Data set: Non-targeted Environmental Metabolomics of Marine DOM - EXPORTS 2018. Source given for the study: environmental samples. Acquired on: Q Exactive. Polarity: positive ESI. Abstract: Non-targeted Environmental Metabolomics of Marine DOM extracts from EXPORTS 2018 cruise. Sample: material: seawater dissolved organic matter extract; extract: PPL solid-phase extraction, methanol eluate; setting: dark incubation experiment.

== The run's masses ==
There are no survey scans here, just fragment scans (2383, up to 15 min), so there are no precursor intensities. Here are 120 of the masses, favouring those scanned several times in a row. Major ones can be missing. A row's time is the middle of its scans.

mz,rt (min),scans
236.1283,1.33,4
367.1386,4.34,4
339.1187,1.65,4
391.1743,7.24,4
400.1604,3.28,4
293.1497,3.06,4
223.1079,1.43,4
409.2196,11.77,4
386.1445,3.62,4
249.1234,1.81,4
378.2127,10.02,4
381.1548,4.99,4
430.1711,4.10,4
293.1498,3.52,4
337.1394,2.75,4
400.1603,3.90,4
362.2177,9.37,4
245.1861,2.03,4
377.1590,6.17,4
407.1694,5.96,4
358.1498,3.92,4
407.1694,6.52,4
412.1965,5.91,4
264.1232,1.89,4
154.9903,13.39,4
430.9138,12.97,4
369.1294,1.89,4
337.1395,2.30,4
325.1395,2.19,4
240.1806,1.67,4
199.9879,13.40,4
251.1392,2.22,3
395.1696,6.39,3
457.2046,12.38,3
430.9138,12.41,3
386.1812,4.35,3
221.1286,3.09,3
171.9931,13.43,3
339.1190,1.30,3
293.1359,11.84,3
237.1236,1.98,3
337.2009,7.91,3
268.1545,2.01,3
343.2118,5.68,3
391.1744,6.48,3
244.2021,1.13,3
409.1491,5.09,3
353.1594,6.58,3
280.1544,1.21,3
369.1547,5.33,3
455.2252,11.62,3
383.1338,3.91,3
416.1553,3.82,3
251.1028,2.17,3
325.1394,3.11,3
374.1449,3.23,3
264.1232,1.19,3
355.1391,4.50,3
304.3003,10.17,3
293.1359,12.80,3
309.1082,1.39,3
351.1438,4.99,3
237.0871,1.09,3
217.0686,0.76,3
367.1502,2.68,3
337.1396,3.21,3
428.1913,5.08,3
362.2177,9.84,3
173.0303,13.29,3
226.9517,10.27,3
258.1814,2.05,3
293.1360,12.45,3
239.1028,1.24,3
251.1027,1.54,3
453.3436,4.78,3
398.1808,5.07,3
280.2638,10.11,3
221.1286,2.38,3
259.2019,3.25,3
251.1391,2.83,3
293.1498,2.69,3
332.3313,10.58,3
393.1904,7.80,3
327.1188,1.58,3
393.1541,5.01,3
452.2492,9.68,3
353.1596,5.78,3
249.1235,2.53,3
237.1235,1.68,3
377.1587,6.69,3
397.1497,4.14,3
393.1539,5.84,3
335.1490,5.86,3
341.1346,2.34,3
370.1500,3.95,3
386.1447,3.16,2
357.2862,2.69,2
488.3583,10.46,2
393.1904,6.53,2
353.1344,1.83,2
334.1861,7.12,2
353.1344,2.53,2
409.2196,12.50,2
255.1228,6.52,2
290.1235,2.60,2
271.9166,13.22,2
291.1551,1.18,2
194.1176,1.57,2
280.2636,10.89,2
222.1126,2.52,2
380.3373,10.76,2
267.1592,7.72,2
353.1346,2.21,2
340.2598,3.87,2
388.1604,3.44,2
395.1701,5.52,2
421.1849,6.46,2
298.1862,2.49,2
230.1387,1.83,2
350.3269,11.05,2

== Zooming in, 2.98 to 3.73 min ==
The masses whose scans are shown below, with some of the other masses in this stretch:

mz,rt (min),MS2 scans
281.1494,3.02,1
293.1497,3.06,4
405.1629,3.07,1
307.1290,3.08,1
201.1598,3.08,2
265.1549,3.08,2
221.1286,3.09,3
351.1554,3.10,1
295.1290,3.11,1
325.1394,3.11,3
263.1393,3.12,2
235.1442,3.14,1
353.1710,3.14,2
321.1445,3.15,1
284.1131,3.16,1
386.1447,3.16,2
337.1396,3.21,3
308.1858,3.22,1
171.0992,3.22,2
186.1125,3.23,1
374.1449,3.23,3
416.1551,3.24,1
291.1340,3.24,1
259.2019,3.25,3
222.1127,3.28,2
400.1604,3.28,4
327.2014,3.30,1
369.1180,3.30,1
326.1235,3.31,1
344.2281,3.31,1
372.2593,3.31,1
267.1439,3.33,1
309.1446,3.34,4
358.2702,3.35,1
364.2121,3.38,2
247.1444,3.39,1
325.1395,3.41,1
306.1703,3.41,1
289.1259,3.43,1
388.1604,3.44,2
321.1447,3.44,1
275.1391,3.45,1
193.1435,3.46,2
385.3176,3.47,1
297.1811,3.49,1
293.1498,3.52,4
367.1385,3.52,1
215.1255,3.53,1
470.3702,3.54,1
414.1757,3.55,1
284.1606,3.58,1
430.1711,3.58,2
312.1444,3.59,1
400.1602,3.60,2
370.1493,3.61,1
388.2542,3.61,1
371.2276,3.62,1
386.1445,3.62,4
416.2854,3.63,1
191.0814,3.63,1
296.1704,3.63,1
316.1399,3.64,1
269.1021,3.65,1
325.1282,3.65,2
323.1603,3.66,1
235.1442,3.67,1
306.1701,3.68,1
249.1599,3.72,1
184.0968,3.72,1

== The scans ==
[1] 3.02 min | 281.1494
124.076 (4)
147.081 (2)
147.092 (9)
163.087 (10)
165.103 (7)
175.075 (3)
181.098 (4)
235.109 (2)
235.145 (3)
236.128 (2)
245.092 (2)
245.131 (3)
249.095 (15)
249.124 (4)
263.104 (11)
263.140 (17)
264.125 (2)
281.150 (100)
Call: Ion formula C14H21N2O4+; adduct and structure open.
Peaks:
- 281.150 precursor
- 263.140 C14H19N2O3+ (H2O lost)
- 249.124 C13H17N2O3+ (CH4O lost)
- 236.128 C13H18NO3+ (CH3NO lost)
- 235.145 C13H19N2O2+ (CH2O2 lost)
- 181.098 C9H13N2O2+
- 175.075 C11H11O2+
- 165.103 C9H13N2O+
- 163.087 C9H11N2O+
- 147.092 C9H11N2+
- 147.081 C10H11O+
- 124.076 C7H10NO+

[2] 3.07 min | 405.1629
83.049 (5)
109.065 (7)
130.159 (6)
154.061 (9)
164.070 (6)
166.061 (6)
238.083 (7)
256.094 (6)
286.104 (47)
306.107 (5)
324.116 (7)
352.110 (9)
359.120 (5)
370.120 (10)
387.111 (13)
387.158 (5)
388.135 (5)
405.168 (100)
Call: Formula candidates: C16H29N4O4S2+, score 0.15. Mass differences fit C2H6O to 359.120. Low-mass fragments fit 154.061 C6H8N3O2+, 130.159 C8H20N+, 109.065 C7H9O+, 83.049 C5H7O+.

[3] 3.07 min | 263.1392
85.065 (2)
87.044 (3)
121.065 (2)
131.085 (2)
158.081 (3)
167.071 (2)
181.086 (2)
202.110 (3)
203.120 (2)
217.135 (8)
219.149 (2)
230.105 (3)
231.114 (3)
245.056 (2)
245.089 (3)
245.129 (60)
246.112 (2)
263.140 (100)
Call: Ion formula C14H19N2O3+; adduct and structure open.
Peaks:
- 263.140 precursor
- 245.129 C14H17N2O2+ (H2O lost)
- 231.114 C13H15N2O2+ (CH4O lost)
- 158.081 C7H12NO3+
- 87.044 C4H7O2+

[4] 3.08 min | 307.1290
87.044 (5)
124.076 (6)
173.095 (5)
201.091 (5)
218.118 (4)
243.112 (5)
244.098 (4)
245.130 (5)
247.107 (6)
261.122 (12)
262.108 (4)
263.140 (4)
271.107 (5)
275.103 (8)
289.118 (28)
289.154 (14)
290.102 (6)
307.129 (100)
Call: Ion formula probably C15H19N2O5+.
Peaks:
- 307.129 precursor
- 290.102 C15H16NO5+ (NH3 lost)
- 289.118 C15H17N2O4+ (H2O lost)
- 275.103 C14H15N2O4+ (CH4O lost)
- 263.140 C14H19N2O3+ (CO2 lost)
- 262.108 C14H16NO4+ (CH3NO lost)
- 247.107 C13H15N2O3+ (C2H4O2 lost)
- 218.118 C13H16NO2+ (C2H3NO3 lost)
- 201.091 C13H13O2+
- 124.076 C7H10NO+
- 87.044 C4H7O2+

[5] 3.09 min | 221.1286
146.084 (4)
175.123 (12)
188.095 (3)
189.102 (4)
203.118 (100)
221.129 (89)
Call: Ion C12H17N2O2+, likely [M+H]+ of C12H16N2O2; structure open.
Peaks:
- 221.129 precursor
- 203.118 C12H15N2O+ (H2O lost)
- 175.123 C11H15N2+ (CH2O2 lost)

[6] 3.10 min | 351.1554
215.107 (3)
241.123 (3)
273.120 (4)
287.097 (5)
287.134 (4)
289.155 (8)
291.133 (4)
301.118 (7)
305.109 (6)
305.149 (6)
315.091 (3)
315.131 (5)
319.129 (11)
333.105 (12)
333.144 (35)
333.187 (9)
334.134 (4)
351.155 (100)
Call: Ion formula probably C17H23N2O6+.
Peaks:
- 351.155 precursor
- 333.144 C17H21N2O5+ (H2O lost)
- 319.129 C16H19N2O5+ (CH4O lost)
- 301.118 C16H17N2O4+
- 289.155 C16H21N2O3+ (CH2O3 lost)
- 273.120 C12H19NO6+•
- 241.123 C16H17O2+
- 215.107 C14H15O2+

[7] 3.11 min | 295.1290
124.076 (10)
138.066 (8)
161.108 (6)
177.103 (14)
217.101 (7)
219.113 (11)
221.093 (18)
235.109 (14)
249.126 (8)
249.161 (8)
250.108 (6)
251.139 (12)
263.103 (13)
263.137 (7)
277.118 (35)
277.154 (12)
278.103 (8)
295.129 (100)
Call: Ion C14H19N2O5+, likely [M+H]+ of C14H18N2O5; structure open.
Peaks:
- 295.129 precursor
- 278.103 C14H16NO5+ (NH3 lost)
- 277.118 C14H17N2O4+ (H2O lost)
- 263.103 C13H15N2O4+ (CH4O lost)
- 251.139 C13H19N2O3+ (CO2 lost)
- 250.108 C13H16NO4+ (CH3NO lost)
- 219.113 C12H15N2O2+ (C2H4O3 lost)
- 177.103 C10H13N2O+
- 161.108 C10H13N2+
- 124.076 C7H10NO+

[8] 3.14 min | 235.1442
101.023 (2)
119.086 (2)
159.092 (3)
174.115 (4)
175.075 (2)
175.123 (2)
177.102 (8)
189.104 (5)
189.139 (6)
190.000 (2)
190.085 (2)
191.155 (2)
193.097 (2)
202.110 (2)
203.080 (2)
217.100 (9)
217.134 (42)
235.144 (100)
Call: Ion formula C13H19N2O2+; adduct and structure open.
Peaks:
- 235.144 precursor
- 217.134 C13H17N2O+ (H2O lost)
- 191.155 C12H19N2+ (CO2 lost)
- 190.085 C11H12NO2+ (C2H7N lost)
- 189.139 C12H17N2+ (CH2O2 lost)
- 177.102 C10H13N2O+ (C3H6O lost)
- 175.123 C11H15N2+ (C2H4O2 lost)
- 159.092 C10H11N2+ (C3H8O2 lost)

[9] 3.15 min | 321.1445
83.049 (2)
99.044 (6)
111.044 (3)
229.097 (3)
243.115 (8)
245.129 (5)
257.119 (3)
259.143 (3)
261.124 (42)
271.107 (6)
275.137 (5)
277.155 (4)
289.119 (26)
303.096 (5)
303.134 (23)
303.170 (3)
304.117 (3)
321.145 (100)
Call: Ion formula C16H21N2O5+; adduct and structure open.
Peaks:
- 321.145 precursor
- 304.117 C16H18NO5+ (NH3 lost)
- 303.134 C16H19N2O4+ (H2O lost)
- 289.119 C15H17N2O4+ (CH4O lost)
- 277.155 C15H21N2O3+ (CO2 lost)
- 271.107 C15H15N2O3+
- 261.124 C14H17N2O3+ (C2H4O2 lost)
- 259.143 C15H19N2O2+ (CH2O3 lost)
- 245.129 C14H17N2O2+ (C2H4O3 lost)
- 229.097 C13H13N2O2+ (C3H8O3 lost)
- 111.044 C6H7O2+
- 99.044 C5H7O2+
- 83.049 C5H7O+

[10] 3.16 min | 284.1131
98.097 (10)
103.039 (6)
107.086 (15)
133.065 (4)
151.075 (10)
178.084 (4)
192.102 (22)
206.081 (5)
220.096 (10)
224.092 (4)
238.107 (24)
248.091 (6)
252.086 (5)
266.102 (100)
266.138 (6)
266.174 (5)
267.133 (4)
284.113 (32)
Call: Ion C13H18NO6+, likely [M+H]+ of C13H17NO6; structure open.
Peaks:
- 284.113 precursor
- 266.102 C13H16NO5+ (H2O lost)
- 252.086 C12H14NO5+ (CH4O lost)
- 248.091 C13H14NO4+ (2 H2O lost)
- 238.107 C12H16NO4+ (CH2O2 lost)
- 220.096 C12H14NO3+ (CH2O2 + H2O lost)
- 206.081 C11H12NO3+ (C2H6O3 lost)
- 192.102 C11H14NO2+ (C2H4O4 lost)
- 151.075 C9H11O2+
- 133.065 C9H9O+
- 107.086 C8H11+
- 103.039 C4H7O3+
- 98.097 C6H12N+

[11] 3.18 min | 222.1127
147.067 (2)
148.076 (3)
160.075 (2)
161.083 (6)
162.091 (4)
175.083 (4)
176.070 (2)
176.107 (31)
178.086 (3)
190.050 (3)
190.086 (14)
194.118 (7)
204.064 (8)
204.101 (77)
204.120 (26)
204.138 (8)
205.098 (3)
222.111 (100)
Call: Ion formula probably C12H16NO3+. This spectrum alone may not be enough to confirm it.

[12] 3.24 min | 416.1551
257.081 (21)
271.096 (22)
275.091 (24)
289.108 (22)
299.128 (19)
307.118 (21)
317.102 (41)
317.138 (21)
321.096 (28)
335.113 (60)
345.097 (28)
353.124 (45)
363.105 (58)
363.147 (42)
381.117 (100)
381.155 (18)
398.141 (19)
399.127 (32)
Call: Ion C18H26NO10+, likely [M+NH4]+ of C18H22O10; structure open.
Peaks:
- 381.117 C18H21O9+ (H2O + NH3 lost)
- 353.124 C17H21O8+ (CH5NO2 lost)
- 345.097 C18H17O7+
- 335.113 C17H19O7+
- 317.102 C17H17O6+
- 307.118 C16H19O6+
- 289.108 C16H17O5+
- 275.091 C15H15O5+
- 271.096 C16H15O4+
- 257.081 C15H13O4+

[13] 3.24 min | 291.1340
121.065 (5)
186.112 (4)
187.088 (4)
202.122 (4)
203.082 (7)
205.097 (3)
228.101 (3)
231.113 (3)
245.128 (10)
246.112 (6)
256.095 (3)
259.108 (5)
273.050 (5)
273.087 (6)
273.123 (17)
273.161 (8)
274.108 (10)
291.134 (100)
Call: Ion formula C15H19N2O4+; adduct and structure open.
Peaks:
- 291.134 precursor
- 274.108 C15H16NO4+ (NH3 lost)
- 273.123 C15H17N2O3+ (H2O lost)
- 259.108 C14H15N2O3+ (CH4O lost)
- 246.112 C14H16NO3+ (CH3NO lost)
- 245.128 C14H17N2O2+ (CH2O2 lost)
- 231.113 C13H15N2O2+ (C2H4O2 lost)
- 228.101 C14H14NO2+ (CH5NO2 lost)
- 205.097 C11H13N2O2+ (C4H6O2 lost)
- 203.082 C11H11N2O2+ (C4H8O2 lost)
- 202.122 C13H16NO+ (C2H3NO3 lost)
- 186.112 C9H16NO3+
- 121.065 C8H9O+

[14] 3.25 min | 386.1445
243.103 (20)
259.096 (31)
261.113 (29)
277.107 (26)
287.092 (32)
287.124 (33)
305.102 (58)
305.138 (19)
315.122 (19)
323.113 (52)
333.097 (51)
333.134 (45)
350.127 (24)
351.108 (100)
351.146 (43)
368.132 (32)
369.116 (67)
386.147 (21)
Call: Ion C17H24NO9+, likely [M+NH4]+ of C17H20O9; structure open.
Peaks:
- 386.147 precursor
- 351.108 C17H19O8+ (H2O + NH3 lost)
- 333.097 C17H17O7+ (2 H2O + NH3 lost)
- 323.113 C16H19O7+ (CH5NO2 lost)
- 305.102 C16H17O6+
- 287.092 C16H15O5+
- 277.107 C15H17O5+
- 261.113 C15H17O4+
- 259.096 C15H15O4+
- 243.103 C15H15O3+

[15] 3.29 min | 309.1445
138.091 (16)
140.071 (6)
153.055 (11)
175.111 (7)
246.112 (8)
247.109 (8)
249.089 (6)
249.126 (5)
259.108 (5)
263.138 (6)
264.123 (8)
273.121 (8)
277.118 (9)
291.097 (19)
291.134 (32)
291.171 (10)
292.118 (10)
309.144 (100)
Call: Ion formula C15H21N2O5+; adduct and structure open.
Peaks:
- 309.144 precursor
- 292.118 C15H18NO5+ (NH3 lost)
- 291.134 C15H19N2O4+ (H2O lost)
- 277.118 C14H17N2O4+ (CH4O lost)
- 264.123 C14H18NO4+ (CH3NO lost)
- 263.138 C14H19N2O3+ (CH2O2 lost)
- 259.108 C14H15N2O3+
- 246.112 C14H16NO3+ (CH5NO2 lost)
- 175.111 C12H15O+
- 153.055 C8H9O3+
- 140.071 C7H10NO2+
- 138.091 C8H12NO+

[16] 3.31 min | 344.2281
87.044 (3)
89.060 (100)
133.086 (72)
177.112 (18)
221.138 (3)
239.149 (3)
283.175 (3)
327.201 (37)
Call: [M+NH4]+ of C14H30O8: heptaethylene glycol, OCCOCCOCCOCCOCCOCCOCCO. Likely class: Organooxygen compounds.
Peaks:
- 327.201 C14H31O8+ (NH3 lost)
- 177.112 C8H17O4+ from *CCOCCOCCOCCO
- 133.086 C6H13O3+ from *CCOCCOCCO
- 89.060 C4H9O2+ from *CCOCCO
Ranked candidates for C14H30O8 [M+NH4]+:
- heptaethylene glycol, OCCOCCOCCOCCOCCOCCOCCO (96%)
- other (4%)

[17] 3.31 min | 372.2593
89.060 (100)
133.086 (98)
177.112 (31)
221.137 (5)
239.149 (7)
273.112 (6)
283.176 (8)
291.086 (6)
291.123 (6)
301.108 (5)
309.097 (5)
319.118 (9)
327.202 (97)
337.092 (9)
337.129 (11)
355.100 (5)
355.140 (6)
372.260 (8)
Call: Ion C16H38NO8+, likely [M+NH4]+ of C16H34O8; structure open. Likely class: Organooxygen compounds.
Peaks:
- 372.260 precursor
- 327.202 C14H31O8+ (C2H7N lost)
- 283.176 C12H27O7+ (C4H11NO lost)
- 239.149 C10H23O6+
- 177.112 C8H17O4+
- 133.086 C6H13O3+
- 89.060 C4H9O2+
Ranked candidates for C16H34O8 [M+NH4]+:
- CCOCCOCCOCCOCCOCCOCCOCCO (20%)
- other (80%)

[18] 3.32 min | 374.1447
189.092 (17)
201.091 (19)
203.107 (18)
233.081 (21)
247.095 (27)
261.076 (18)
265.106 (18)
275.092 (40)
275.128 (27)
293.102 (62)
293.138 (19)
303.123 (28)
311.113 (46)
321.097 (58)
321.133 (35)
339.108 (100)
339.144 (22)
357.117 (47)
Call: Ion C16H24NO9+, likely [M+NH4]+ of C16H20O9; structure open.
Peaks:
- 339.108 C16H19O8+ (H2O + NH3 lost)
- 321.097 C16H17O7+ (2 H2O + NH3 lost)
- 311.113 C15H19O7+ (CH5NO2 lost)
- 293.102 C15H17O6+
- 275.092 C15H15O5+
- 265.106 C14H17O5+
- 261.076 C14H13O5+
- 233.081 C13H13O4+
- 203.107 C13H15O2+
- 201.091 C13H13O2+
- 189.092 C12H13O2+

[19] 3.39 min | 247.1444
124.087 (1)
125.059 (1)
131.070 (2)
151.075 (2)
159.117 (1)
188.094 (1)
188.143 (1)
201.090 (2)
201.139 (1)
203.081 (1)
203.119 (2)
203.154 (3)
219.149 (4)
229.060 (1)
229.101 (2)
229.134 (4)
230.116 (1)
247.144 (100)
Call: Ion formula probably C14H19N2O2+.
Peaks:
- 247.144 precursor
- 229.134 C14H17N2O+ (H2O lost)
- 219.149 C13H19N2O+ (CO lost)
- 203.154 C13H19N2+ (CO2 lost)
- 203.119 C12H15N2O+ (C2H4O lost)
- 203.081 C11H11N2O2+ (C3H8 lost)
- 201.139 C13H17N2+ (CH2O2 lost)
- 201.090 C13H13O2+ (CH6N2 lost)
- 188.143 C13H18N+ (CHNO2 lost)
- 188.094 C11H12N2O+•
- 159.117 C12H15+ (C2H4N2O2 lost)
- 151.075 C9H11O2+ (C5H8N2 lost)
- 125.059 C7H9O2+

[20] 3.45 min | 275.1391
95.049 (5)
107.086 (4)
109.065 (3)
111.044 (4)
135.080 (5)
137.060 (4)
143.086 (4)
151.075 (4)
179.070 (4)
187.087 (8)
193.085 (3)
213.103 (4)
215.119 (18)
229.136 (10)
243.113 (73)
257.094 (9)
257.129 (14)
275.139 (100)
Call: Ion formula C15H19N2O3+; adduct and structure open.
Peaks:
- 275.139 precursor
- 257.129 C15H17N2O2+ (H2O lost)
- 243.113 C14H15N2O2+ (CH4O lost)
- 213.103 C13H13N2O+ (C2H6O2 lost)
- 193.085 C11H13O3+ (C4H6N2 lost)
- 187.087 C11H11N2O+ (C4H8O2 lost)
- 179.070 C10H11O3+ (C5H8N2 lost)
- 151.075 C9H11O2+
- 143.086 C11H11+
- 137.060 C8H9O2+
- 135.080 C9H11O+
- 111.044 C6H7O2+
- 109.065 C7H9O+
- 107.086 C8H11+
- 95.049 C6H7O+

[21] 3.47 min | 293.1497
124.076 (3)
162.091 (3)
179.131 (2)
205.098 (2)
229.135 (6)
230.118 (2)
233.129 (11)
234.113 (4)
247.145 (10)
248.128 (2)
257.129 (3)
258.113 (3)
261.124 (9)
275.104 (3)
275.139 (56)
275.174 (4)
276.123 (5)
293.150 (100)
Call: Ion formula C15H21N2O4+; adduct and structure open.
Peaks:
- 293.150 precursor
- 276.123 C15H18NO4+ (NH3 lost)
- 275.139 C15H19N2O3+ (H2O lost)
- 261.124 C14H17N2O3+ (CH4O lost)
- 258.113 C15H16NO3+ (H2O + NH3 lost)
- 257.129 C15H17N2O2+ (2 H2O lost)
- 247.145 C14H19N2O2+ (CH2O2 lost)
- 234.113 C13H16NO3+ (C2H5NO lost)
- 233.129 C13H17N2O2+ (C2H4O2 lost)
- 230.118 C14H16NO2+ (CH5NO2 lost)
- 162.091 C10H12NO+
- 124.076 C7H10NO+

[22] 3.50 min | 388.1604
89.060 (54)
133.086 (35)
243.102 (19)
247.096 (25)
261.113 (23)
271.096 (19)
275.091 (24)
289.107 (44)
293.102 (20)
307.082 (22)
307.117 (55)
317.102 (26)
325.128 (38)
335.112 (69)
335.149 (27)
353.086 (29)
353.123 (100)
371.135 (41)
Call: Ion C17H26NO9+, likely [M+NH4]+ of C17H22O9; structure open.
Peaks:
- 371.135 C17H23O9+ (NH3 lost)
- 353.123 C17H21O8+ (H2O + NH3 lost)
- 335.112 C17H19O7+ (2 H2O + NH3 lost)
- 325.128 C16H21O7+ (CH5NO2 lost)
- 317.102 C17H17O6+
- 307.117 C16H19O6+
- 307.082 C15H15O7+
- 293.102 C15H17O6+
- 289.107 C16H17O5+
- 275.091 C15H15O5+
- 271.096 C16H15O4+
- 261.113 C15H17O4+
- 247.096 C14H15O4+
- 243.102 C15H15O3+
- 133.086 C6H13O3+
- 89.060 C4H9O2+

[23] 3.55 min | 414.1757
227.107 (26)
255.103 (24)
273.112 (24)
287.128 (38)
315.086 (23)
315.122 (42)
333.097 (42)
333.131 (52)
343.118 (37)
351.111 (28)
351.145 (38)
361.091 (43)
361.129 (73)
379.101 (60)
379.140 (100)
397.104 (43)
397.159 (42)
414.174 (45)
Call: Ion C19H28NO9+, likely [M+NH4]+ of C19H24O9; structure open.
Peaks:
- 414.174 precursor
- 379.140 C19H23O8+ (H2O + NH3 lost)
- 361.129 C19H21O7+ (2 H2O + NH3 lost)
- 351.145 C18H23O7+ (CH5NO2 lost)
- 343.118 C19H19O6+
- 333.097 C17H17O7+
- 315.122 C18H19O5+
- 315.086 C17H15O6+
- 287.128 C17H19O4+
- 273.112 C16H17O4+
- 255.103 C16H15O3+
- 227.107 C15H15O2+

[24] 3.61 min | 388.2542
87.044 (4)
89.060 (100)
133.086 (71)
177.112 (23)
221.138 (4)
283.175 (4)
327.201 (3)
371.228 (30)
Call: [M+NH4]+ of C16H34O9: Octaethylene glycol, OCCOCCOCCOCCOCCOCCOCCOCCO. Likely class: Organooxygen compounds.
Peaks:
- 371.228 C16H35O9+ (NH3 lost)
- 177.112 C8H17O4+ from *CCOCCOCCOCCO
- 133.086 C6H13O3+ from *CCOCCOCCO
- 89.060 C4H9O2+ from *CCOCCO
Ranked candidates for C16H34O9 [M+NH4]+:
- Octaethylene glycol, OCCOCCOCCOCCOCCOCCOCCOCCO (92%)
- other (8%)

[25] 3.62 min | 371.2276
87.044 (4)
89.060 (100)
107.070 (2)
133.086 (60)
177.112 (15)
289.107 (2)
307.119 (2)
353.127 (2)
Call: Appears at about the same time as scan 24, and the two masses fit one molecule, C16H34O9, as [M+NH4]+ there and [M+H]+ here. [M+H]+ of C16H34O9: Octaethylene glycol, OCCOCCOCCOCCOCCOCCOCCOCCO. Likely class: Organooxygen compounds.
Peaks:
- 177.112 C8H17O4+ from *CCOCCOCCOCCO
- 133.086 C6H13O3+ from *CCOCCOCCO
- 89.060 C4H9O2+ from *CCOCCO
- 87.044 C4H7O2+
Ranked candidates for C16H34O9 [M+H]+:
- Octaethylene glycol, OCCOCCOCCOCCOCCOCCOCCOCCO (91%)
- other (9%)

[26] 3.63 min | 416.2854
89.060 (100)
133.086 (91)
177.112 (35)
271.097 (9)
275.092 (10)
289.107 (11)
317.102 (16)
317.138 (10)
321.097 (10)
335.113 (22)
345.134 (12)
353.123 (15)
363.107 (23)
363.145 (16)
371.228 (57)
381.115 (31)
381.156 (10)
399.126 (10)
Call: Ion C18H42NO9+, likely [M+NH4]+ of C18H38O9; structure open. Likely class: Organooxygen compounds.
Peaks:
- 371.228 C16H35O9+ (C2H7N lost)
- 177.112 C8H17O4+
- 133.086 C6H13O3+
- 89.060 C4H9O2+

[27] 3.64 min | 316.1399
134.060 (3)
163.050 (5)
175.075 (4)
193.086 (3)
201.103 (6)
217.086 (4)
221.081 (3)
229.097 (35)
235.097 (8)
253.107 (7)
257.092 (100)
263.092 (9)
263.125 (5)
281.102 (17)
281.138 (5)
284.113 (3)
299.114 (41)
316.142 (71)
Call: Mass differences fit NH3 to 299.114, H2O + NH3 to 281.102.

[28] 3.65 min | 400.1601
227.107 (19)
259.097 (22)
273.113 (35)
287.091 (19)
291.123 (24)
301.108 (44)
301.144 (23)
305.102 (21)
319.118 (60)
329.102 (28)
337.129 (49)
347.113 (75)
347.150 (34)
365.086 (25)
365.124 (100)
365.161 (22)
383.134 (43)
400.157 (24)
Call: Ion C18H26NO9+, likely [M+NH4]+ of C18H22O9; structure open.
Peaks:
- 400.157 precursor
- 383.134 C18H23O9+ (NH3 lost)
- 365.124 C18H21O8+ (H2O + NH3 lost)
- 347.113 C18H19O7+ (2 H2O + NH3 lost)
- 337.129 C17H21O7+ (CH5NO2 lost)
- 329.102 C18H17O6+
- 319.118 C17H19O6+
- 305.102 C16H17O6+
- 301.108 C17H17O5+
- 291.123 C16H19O5+
- 287.091 C16H15O5+
- 273.113 C16H17O4+
- 259.097 C15H15O4+
- 227.107 C15H15O2+

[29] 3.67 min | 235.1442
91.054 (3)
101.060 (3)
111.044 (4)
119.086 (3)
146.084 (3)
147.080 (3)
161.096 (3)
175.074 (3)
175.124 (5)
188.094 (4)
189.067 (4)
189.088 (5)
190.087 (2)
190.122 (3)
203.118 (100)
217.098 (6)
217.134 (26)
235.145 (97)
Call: Ion C13H19N2O2+, likely [M+H]+ of C13H18N2O2; structure open.
Peaks:
- 235.145 precursor
- 217.134 C13H17N2O+ (H2O lost)
- 203.118 C12H15N2O+ (CH4O lost)
- 175.124 C11H15N2+ (C2H4O2 lost)
- 111.044 C6H7O2+

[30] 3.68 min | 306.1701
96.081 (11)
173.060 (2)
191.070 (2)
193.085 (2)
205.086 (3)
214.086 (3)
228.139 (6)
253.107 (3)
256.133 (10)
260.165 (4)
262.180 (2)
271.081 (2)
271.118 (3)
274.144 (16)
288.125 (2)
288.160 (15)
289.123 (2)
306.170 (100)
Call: Ion C17H24NO4+, likely [M+H]+ of C17H23NO4; structure open.
Peaks:
- 306.170 precursor
- 288.160 C17H22NO3+ (H2O lost)
- 274.144 C16H20NO3+ (CH4O lost)
- 262.180 C16H24NO2+ (CO2 lost)
- 260.165 C16H22NO2+ (CH2O2 lost)
- 256.133 C16H18NO2+
- 228.139 C15H18NO+ (C2H6O3 lost)
- 205.086 C12H13O3+
- 193.085 C11H13O3+
- 191.070 C11H11O3+
- 173.060 C11H9O2+
- 96.081 C6H10N+

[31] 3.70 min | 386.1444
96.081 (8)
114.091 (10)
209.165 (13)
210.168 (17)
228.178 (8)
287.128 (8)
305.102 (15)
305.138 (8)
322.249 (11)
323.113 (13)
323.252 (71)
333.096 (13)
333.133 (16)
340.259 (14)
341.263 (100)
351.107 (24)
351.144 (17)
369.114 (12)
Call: Ion C17H24NO9+, likely [M+NH4]+ of C17H20O9; structure open. Some main peaks are unassigned, so the spectrum may be mixed.

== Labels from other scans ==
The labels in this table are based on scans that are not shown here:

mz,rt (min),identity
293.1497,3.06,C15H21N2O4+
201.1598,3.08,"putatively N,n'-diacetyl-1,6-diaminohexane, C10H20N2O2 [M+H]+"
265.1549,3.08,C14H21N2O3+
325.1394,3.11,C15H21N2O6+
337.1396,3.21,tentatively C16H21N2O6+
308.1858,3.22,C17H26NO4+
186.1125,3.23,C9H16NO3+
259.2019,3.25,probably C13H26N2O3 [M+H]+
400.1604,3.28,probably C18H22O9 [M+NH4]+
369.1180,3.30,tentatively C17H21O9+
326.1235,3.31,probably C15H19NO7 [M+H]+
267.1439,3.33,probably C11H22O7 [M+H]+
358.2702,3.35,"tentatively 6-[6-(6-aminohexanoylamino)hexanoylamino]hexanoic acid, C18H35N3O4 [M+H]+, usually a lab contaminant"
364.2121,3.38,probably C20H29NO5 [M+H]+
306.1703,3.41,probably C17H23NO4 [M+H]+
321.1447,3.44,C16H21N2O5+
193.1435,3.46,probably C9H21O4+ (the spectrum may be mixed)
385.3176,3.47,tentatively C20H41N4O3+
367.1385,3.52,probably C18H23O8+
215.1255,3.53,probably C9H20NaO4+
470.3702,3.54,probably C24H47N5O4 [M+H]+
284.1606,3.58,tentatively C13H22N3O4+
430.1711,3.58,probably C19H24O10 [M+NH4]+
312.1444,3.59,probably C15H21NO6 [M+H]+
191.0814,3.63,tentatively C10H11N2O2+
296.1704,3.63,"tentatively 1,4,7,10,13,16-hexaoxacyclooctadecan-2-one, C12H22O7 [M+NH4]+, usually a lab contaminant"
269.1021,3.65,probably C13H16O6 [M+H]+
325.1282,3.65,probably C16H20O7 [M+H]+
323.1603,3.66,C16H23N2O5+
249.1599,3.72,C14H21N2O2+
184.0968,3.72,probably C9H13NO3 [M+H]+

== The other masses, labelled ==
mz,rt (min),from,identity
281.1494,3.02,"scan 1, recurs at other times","C14H21N2O4+ (perhaps background, or a peak's tail)"
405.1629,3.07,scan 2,unassigned
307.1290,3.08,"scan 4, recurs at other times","tentatively C15H19N2O5+ (perhaps background, or a peak's tail)"
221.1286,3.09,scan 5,probably C12H16N2O2 [M+H]+
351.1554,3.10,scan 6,tentatively C17H23N2O6+
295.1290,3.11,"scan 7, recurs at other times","probably C14H18N2O5 [M+H]+ (perhaps background, or a peak's tail)"
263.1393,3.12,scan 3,C14H19N2O3+
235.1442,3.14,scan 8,C13H19N2O2+
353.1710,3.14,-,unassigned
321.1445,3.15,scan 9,C16H21N2O5+
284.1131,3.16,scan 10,probably C13H17NO6 [M+H]+
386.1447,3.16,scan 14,probably C17H20O9 [M+NH4]+
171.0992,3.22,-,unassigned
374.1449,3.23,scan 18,probably C16H20O9 [M+NH4]+
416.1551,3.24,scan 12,probably C18H22O10 [M+NH4]+
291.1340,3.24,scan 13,C15H19N2O4+
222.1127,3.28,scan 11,tentatively C12H16NO3+
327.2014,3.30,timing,"probably [M+H]+ of the molecule that gives 344.2281 (heptaethylene glycol), usually a lab contaminant"
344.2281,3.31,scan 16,"heptaethylene glycol, C14H30O8 [M+NH4]+, usually a lab contaminant"
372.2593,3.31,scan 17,"probably C16H34O8 [M+NH4]+, in a PEG-type series, so probably a contaminant"
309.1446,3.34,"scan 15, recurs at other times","C15H21N2O5+ (perhaps background, or a peak's tail)"
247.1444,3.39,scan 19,tentatively C14H19N2O2+
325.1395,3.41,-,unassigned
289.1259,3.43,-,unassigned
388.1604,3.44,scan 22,probably C17H22O9 [M+NH4]+
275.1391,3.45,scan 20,C15H19N2O3+
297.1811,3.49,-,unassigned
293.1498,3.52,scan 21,C15H21N2O4+
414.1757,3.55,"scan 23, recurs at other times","probably C19H24O9 [M+NH4]+ (perhaps background, or a peak's tail)"
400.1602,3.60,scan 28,probably C18H22O9 [M+NH4]+
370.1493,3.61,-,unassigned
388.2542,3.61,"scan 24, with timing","probably [M+NH4]+ of the molecule that gives 371.2276 (Octaethylene glycol), usually a lab contaminant"
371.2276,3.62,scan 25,"Octaethylene glycol, C16H34O9 [M+H]+, usually a lab contaminant"
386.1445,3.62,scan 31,probably C17H20O9 [M+NH4]+ (the spectrum may be mixed)
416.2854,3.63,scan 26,"probably C18H38O9 [M+NH4]+, in a PEG-type series, so probably a contaminant"
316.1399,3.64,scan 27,unassigned
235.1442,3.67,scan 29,probably C13H18N2O2 [M+H]+
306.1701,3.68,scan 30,probably C17H23NO4 [M+H]+

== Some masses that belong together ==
- At 3.31 min, 2 masses probably come from one molecule, heptaethylene glycol (C14H30O8), usually a lab contaminant: 344.2281 [M+NH4]+ and 327.2014 [M+H]+.
- At 3.62 min, 2 masses probably come from one molecule, Octaethylene glycol (C16H34O9), usually a lab contaminant: 371.2276 [M+H]+ and 388.2542 [M+NH4]+.